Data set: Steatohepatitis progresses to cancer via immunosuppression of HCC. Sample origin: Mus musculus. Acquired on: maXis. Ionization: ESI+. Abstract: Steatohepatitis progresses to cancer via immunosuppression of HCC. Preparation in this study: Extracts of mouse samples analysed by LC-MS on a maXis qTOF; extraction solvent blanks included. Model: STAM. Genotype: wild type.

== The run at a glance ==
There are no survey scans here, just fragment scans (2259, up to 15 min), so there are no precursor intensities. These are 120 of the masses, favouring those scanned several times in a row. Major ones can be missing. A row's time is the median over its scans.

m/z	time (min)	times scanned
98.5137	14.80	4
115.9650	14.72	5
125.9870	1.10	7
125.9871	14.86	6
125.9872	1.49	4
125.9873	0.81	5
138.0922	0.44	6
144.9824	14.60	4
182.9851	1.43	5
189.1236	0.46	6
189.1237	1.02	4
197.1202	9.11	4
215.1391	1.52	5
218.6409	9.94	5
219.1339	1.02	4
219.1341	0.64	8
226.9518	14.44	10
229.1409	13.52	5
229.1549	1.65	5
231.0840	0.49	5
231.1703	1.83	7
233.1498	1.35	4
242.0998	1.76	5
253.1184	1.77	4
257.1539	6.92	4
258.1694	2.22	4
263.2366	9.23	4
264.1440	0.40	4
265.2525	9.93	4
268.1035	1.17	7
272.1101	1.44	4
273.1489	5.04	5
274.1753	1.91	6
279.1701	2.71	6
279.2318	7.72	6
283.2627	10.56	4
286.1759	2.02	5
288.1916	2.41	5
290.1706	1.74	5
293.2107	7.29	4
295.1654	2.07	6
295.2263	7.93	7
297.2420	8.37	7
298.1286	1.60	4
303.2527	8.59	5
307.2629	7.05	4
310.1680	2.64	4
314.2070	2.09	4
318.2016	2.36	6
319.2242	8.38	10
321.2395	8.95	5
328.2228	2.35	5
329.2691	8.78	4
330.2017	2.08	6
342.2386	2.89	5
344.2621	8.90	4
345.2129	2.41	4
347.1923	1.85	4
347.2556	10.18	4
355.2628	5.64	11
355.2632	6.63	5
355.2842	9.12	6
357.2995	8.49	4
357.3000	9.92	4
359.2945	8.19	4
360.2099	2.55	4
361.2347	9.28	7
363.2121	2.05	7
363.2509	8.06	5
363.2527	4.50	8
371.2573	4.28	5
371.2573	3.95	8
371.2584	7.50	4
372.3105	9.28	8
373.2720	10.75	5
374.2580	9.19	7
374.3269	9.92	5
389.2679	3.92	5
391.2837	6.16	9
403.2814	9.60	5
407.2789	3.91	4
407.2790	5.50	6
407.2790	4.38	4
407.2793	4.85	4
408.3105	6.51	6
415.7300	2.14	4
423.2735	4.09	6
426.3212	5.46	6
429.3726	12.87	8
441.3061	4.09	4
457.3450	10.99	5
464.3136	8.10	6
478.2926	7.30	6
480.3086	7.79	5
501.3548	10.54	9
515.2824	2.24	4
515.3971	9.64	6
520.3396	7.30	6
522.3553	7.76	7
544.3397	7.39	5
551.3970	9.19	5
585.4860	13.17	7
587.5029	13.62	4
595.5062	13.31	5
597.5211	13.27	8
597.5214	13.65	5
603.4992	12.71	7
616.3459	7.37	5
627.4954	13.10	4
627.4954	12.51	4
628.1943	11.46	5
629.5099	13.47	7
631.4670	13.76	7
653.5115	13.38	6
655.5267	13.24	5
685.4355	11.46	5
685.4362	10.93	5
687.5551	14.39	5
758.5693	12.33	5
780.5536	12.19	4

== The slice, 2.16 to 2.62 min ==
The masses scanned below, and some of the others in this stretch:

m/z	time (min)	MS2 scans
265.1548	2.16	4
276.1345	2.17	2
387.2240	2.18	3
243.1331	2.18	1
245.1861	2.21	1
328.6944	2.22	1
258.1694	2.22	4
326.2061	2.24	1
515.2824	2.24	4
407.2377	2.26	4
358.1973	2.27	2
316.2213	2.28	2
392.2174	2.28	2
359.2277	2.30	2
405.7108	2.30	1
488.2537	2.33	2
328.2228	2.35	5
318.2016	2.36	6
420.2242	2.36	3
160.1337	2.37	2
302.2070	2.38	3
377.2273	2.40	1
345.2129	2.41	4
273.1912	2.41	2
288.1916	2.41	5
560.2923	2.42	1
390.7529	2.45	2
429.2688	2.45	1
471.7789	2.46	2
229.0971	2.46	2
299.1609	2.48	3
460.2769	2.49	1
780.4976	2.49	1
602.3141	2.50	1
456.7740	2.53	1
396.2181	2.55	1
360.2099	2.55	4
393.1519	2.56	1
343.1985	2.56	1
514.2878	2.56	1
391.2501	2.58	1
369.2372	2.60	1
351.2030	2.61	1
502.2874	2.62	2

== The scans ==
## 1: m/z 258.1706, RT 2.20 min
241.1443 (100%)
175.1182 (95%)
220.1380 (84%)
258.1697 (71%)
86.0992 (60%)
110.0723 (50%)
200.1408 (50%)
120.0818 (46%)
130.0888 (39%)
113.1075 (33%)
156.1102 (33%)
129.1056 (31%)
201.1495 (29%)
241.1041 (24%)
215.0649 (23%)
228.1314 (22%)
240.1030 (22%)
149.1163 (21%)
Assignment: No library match. No confident formula. Precursor loses NH3 to 241.1443. By mass alone: 113.1075 C6H13N2+.

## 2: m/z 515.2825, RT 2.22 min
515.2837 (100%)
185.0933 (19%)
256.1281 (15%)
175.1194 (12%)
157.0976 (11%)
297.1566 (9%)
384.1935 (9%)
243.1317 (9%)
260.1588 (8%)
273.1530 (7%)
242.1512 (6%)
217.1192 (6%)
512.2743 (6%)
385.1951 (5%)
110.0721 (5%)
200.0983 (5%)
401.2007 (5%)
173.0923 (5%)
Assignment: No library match. No confident formula. By mass alone: 173.0923 C7H13N2O3+, 157.0976 C7H13N2O2+.

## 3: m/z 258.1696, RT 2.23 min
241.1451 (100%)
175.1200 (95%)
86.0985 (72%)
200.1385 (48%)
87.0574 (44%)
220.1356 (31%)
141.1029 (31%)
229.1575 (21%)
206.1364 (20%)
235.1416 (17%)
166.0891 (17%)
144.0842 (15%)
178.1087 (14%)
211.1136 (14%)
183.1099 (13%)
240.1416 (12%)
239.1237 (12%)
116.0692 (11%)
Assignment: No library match. No confident formula. Precursor loses NH3 to 241.1451.

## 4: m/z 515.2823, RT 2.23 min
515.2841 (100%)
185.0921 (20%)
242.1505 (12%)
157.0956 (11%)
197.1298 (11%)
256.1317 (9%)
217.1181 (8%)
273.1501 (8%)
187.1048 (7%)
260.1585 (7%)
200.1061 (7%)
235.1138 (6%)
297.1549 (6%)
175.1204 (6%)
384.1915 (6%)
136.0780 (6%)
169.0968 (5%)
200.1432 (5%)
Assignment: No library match. No confident formula.

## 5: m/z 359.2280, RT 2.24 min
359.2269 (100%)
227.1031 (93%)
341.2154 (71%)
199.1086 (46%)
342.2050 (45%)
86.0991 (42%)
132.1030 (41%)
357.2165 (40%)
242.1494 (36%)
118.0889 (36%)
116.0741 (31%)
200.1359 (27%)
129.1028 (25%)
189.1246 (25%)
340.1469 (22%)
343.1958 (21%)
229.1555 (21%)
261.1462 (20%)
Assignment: Ion formula probably C16H31N4O5+.

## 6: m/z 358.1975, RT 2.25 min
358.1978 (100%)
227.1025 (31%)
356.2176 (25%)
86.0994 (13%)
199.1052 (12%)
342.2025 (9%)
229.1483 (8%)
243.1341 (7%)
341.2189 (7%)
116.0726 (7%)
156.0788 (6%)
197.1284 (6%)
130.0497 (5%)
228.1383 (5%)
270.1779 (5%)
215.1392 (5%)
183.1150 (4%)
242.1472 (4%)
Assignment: Ion formula probably C16H28N3O6+.

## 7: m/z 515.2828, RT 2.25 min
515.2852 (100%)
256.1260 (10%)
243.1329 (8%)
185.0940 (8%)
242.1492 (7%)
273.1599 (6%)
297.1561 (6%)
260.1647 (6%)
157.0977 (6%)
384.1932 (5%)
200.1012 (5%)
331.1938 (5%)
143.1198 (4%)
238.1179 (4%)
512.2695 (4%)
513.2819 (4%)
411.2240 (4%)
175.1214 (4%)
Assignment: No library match. No confident formula. By mass alone: 157.0977 C7H13N2O2+.

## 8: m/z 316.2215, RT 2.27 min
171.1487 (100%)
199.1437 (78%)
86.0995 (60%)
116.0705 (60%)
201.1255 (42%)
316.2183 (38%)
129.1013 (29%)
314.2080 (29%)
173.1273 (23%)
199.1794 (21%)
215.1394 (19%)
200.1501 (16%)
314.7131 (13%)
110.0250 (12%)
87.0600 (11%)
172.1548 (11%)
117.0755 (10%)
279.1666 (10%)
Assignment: Ion formula probably C15H30N3O4+. A better scan would help confirm this.

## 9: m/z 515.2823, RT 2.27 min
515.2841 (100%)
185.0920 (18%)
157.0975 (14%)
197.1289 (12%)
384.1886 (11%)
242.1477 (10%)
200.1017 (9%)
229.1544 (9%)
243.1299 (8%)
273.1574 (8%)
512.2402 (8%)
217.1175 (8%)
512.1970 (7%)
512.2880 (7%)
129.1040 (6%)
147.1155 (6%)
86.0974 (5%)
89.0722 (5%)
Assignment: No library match. No confident formula. By mass alone: 157.0975 C7H13N2O2+, 86.0974 C5H12N+. Possible markers: 86.0974 (leucine or isoleucine immonium).

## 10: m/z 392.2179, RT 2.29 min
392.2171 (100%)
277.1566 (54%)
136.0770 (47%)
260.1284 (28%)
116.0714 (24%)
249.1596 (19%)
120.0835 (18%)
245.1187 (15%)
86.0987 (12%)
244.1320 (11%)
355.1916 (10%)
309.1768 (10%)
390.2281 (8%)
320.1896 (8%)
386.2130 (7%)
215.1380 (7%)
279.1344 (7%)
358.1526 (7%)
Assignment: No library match. No confident formula. By mass alone: 116.0714 C5H10NO2+.

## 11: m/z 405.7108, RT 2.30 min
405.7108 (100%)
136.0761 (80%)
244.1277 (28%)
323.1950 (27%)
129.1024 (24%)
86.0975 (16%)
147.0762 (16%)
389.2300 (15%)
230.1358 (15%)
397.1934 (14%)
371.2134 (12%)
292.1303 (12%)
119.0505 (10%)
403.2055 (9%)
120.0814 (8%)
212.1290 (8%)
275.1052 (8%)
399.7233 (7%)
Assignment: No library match. No confident formula. By mass alone: 136.0761 C8H10NO+, 120.0814 C8H10N+, 86.0975 C5H12N+. Possible markers: 136.0761 (tyrosine immonium), 86.0975 (leucine or isoleucine immonium).

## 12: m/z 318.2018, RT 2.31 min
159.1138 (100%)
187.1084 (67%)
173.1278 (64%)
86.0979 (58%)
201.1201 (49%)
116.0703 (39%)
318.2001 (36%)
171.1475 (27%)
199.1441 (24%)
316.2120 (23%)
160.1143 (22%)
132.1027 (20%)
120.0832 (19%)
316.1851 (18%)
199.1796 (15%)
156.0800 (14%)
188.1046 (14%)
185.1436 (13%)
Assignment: Ion formula C14H28N3O5+; adduct and structure open. A better scan would help confirm this.

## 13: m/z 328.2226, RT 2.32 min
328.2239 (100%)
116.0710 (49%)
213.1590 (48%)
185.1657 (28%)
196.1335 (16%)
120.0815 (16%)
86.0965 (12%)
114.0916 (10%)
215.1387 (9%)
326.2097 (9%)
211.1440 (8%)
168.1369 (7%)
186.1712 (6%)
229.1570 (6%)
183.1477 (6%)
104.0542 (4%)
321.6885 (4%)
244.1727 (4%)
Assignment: [M+H]+ of C16H29N3O4; a weak lead is Ile-Val-Pro, CCC(C)C(N)C(=O)NC(C(=O)N1CCCC1C(=O)O)C(C)C or something close to it.
Peak formulas, by exact mass: 328.2239 precursor; 211.1440 C11H19N2O2+ loss of C5H11NO2; 196.1335 C11H18NO2+ loss of C5H12N2O2; 185.1657 C10H21N2O+ loss of C6H9NO3; 120.0815 C8H10N+; 116.0710 C5H10NO2+; 114.0916 C6H12NO+; 86.0965 C5H12N+
Chance of each structure for C16H29N3O4 [M+H]+: Leu-Val-Pro, CC(C)CC(N)C(=O)NC(C(=O)N1CCCC1C(=O)O)C(C)C, p=6%; Ile-Val-Pro, CCC(C)C(N)C(=O)NC(C(=O)N1CCCC1C(=O)O)C(C)C, p=6%; something else, p=88%

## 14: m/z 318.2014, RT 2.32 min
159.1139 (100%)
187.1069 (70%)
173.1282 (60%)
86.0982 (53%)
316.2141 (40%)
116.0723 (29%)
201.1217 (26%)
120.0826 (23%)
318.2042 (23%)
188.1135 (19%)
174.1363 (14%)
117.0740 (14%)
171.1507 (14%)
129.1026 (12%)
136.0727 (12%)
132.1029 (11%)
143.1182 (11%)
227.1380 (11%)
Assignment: Ion formula C14H28N3O5+; adduct and structure open. A better scan would help confirm this.

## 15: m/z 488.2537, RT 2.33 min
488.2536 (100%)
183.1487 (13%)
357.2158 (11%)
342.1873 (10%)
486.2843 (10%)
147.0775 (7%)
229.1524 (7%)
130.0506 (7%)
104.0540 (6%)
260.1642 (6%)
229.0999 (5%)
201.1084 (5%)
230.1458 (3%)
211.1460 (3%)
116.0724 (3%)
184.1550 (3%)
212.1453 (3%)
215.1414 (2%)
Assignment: Likely formula C21H37N5O6S ([M+H]+, ion C21H38N5O6S+). Class: Polypeptides.
Peak formulas, by exact mass: 488.2536 precursor; 260.1642 C14H20N4O+•; 229.0999 C8H15N5OS+•; 147.0775 C5H11N2O3+; 130.0506 C5H8NO3+; 104.0540 C4H10NS+
Chance of each structure for C21H37N5O6S [M+H]+: CSCCC(N)C(=O)N1CCCC1C(=O)NC(CC(C)C)C(=O)NC(CCC(N)=O)C(=O)O (in silico), p=11%; CCC(C)C(NC(=O)C1CCCN1C(=O)C(N)CCSC)C(=O)NC(CCC(N)=O)C(=O)O (in silico), p=6%; something else, p=83%

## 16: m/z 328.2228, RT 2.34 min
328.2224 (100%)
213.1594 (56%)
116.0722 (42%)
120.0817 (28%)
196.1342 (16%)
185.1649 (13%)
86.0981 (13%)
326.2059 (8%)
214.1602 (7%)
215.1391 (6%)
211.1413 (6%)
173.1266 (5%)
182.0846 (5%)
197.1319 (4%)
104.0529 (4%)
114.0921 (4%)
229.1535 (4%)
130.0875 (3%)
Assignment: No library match. No confident formula. By mass alone: 120.0817 C8H10N+, 114.0921 C6H12NO+. Possible markers: 120.0817 (phenylalanine immonium).

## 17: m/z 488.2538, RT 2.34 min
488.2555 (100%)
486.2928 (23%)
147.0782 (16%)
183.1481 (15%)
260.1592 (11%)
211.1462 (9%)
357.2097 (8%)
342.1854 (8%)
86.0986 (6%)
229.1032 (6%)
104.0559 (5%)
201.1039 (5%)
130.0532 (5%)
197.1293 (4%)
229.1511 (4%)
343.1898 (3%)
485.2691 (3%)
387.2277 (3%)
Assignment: Ion formula probably C21H38N5O6S+.
Peak formulas, by exact mass: 488.2555 precursor; 342.1854 C16H28N3O3S+ loss of C5H10N2O3; 260.1592 C17H24S+•; 201.1039 C12H13N2O+; 197.1293 C10H17N2O2+; 130.0532 C8H6N2+•

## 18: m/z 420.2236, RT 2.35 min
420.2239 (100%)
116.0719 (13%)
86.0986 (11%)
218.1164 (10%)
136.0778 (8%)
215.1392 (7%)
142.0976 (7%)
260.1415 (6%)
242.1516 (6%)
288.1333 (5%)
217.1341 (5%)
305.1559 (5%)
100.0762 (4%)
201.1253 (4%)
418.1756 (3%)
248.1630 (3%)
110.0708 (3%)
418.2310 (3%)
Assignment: Likely formula C20H29N5O5 ([M+H]+, ion C20H30N5O5+). A better scan would help confirm this.
Peak formulas, by exact mass: 420.2239 precursor; 242.1516 C11H20N3O3+ loss of C9H10N2O2; 217.1341 C13H17N2O+; 215.1392 C10H19N2O3+; 142.0976 C6H12N3O+; 116.0719 C5H10NO2+; 110.0708 C5H8N3+; 100.0762 C5H10NO+
Chance of each structure for C20H29N5O5 [M+H]+: NC(N)=NCCCCC(=O)NC(Cc1ccc(O)cc1)C(=O)N1CCCC1C(=O)O (in silico), p=16%; something else, p=84%

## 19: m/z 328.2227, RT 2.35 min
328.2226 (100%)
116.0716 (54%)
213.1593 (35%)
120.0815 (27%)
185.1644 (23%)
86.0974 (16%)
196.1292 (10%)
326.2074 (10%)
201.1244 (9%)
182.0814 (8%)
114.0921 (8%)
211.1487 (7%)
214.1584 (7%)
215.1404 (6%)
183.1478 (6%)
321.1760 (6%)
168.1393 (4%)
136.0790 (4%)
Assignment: [M+H]+ of C16H29N3O4; a weak lead is Ile-Val-Pro, CCC(C)C(N)C(=O)NC(C(=O)N1CCCC1C(=O)O)C(C)C or something close to it.
Peak formulas, by exact mass: 328.2226 precursor; 215.1404 C10H19N2O3+ loss of C6H11NO; 201.1244 C9H17N2O3+ loss of C7H13NO; 196.1292 C6H18N3O4+ loss of C10H12; 182.0814 C9H12NO3+ loss of C7H18N2O; 168.1393 C10H18NO+ loss of C6H12N2O3; 120.0815 C8H10N+; 116.0716 C5H10NO2+; 114.0921 C6H12NO+; 86.0974 C5H12N+
Chance of each structure for C16H29N3O4 [M+H]+: Leu-Val-Pro, CC(C)CC(N)C(=O)NC(C(=O)N1CCCC1C(=O)O)C(C)C, p=6%; Ile-Val-Pro, CCC(C)C(N)C(=O)NC(C(=O)N1CCCC1C(=O)O)C(C)C, p=6%; something else, p=88%

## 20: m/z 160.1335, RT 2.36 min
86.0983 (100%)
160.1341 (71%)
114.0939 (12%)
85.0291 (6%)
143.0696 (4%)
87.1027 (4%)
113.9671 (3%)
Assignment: Ion formula C8H18NO2+; adduct and structure open. A better scan would help confirm this. Some main peaks are unassigned, so the spectrum may be mixed.

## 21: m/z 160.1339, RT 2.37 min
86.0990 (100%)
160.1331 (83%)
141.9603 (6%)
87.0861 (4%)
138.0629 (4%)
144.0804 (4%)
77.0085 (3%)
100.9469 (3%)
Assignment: Ion formula probably C8H18NO2+. A better scan would help confirm this. Some main peaks are unassigned, so the spectrum may be mixed.

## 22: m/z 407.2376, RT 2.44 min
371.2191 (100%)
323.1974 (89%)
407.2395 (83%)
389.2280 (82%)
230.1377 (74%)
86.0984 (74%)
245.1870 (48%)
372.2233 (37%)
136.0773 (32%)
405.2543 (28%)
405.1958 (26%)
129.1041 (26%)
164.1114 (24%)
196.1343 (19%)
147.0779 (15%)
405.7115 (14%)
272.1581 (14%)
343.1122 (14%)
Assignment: Ion formula probably C18H35N2O8+.

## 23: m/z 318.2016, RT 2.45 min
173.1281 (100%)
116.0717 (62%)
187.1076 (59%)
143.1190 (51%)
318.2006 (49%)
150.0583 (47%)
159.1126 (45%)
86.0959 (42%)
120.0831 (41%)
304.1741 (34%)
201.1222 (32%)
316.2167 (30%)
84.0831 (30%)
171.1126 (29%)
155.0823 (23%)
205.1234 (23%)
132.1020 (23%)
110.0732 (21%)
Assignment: Ion formula C14H28N3O5+; adduct and structure open. A better scan would help confirm this.

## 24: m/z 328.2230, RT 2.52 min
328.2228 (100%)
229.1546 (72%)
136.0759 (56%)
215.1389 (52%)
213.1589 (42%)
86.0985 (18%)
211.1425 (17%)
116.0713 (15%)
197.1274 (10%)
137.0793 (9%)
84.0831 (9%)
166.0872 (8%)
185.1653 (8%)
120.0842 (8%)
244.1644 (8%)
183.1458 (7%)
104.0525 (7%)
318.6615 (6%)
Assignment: Likely formula C16H29N3O4 ([M+H]+, ion C16H30N3O4+). A better scan would help confirm this.
Peak formulas, by exact mass: 328.2228 precursor; 229.1546 C11H21N2O3+ loss of C5H9NO; 215.1389 C10H19N2O3+ loss of C6H11NO; 185.1653 C10H21N2O+ loss of C6H9NO3; 166.0872 C9H12NO2+ loss of C7H18N2O2; 136.0759 C8H10NO+ loss of C8H20N2O3; 116.0713 C5H10NO2+

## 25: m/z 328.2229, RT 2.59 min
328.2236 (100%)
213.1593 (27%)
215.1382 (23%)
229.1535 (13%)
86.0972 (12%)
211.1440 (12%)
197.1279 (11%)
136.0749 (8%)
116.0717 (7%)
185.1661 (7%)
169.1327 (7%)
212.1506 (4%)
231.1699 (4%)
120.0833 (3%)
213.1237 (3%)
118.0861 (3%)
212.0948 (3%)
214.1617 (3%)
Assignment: Ion formula C16H30N3O4+; adduct and structure open. A better scan would help confirm this.

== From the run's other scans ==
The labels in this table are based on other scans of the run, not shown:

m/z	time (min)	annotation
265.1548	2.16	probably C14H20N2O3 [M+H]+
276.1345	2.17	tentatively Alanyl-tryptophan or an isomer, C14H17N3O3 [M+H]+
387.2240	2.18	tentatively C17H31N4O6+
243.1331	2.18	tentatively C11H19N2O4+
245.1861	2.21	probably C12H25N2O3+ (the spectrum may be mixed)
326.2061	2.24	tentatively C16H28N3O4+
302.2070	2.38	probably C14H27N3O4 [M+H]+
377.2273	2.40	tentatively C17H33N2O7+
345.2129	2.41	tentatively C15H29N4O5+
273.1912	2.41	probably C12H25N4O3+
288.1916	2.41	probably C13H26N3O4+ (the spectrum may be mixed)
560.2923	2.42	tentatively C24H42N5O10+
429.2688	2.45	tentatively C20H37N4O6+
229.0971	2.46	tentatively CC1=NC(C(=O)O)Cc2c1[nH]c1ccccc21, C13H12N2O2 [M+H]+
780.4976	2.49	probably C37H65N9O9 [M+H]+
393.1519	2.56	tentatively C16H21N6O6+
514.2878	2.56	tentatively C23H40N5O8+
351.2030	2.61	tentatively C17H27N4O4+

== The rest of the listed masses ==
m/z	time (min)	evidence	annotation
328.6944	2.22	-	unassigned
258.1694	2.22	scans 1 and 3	unassigned
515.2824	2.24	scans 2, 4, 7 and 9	unassigned
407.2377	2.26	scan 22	tentatively C18H35N2O8+
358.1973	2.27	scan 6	tentatively C16H28N3O6+
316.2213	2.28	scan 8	tentatively C15H30N3O4+
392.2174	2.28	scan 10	unassigned
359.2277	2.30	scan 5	tentatively C16H31N4O5+
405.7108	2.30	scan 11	unassigned
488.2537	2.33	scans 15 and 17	probably C21H37N5O6S [M+H]+
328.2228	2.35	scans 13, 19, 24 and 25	tentatively Ile-Val-Pro or an isomer, C16H29N3O4 [M+H]+
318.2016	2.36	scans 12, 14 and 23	probably C14H28N3O5+
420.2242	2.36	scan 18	probably C20H29N5O5 [M+H]+
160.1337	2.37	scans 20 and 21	probably C8H18NO2+ (the spectrum may be mixed)
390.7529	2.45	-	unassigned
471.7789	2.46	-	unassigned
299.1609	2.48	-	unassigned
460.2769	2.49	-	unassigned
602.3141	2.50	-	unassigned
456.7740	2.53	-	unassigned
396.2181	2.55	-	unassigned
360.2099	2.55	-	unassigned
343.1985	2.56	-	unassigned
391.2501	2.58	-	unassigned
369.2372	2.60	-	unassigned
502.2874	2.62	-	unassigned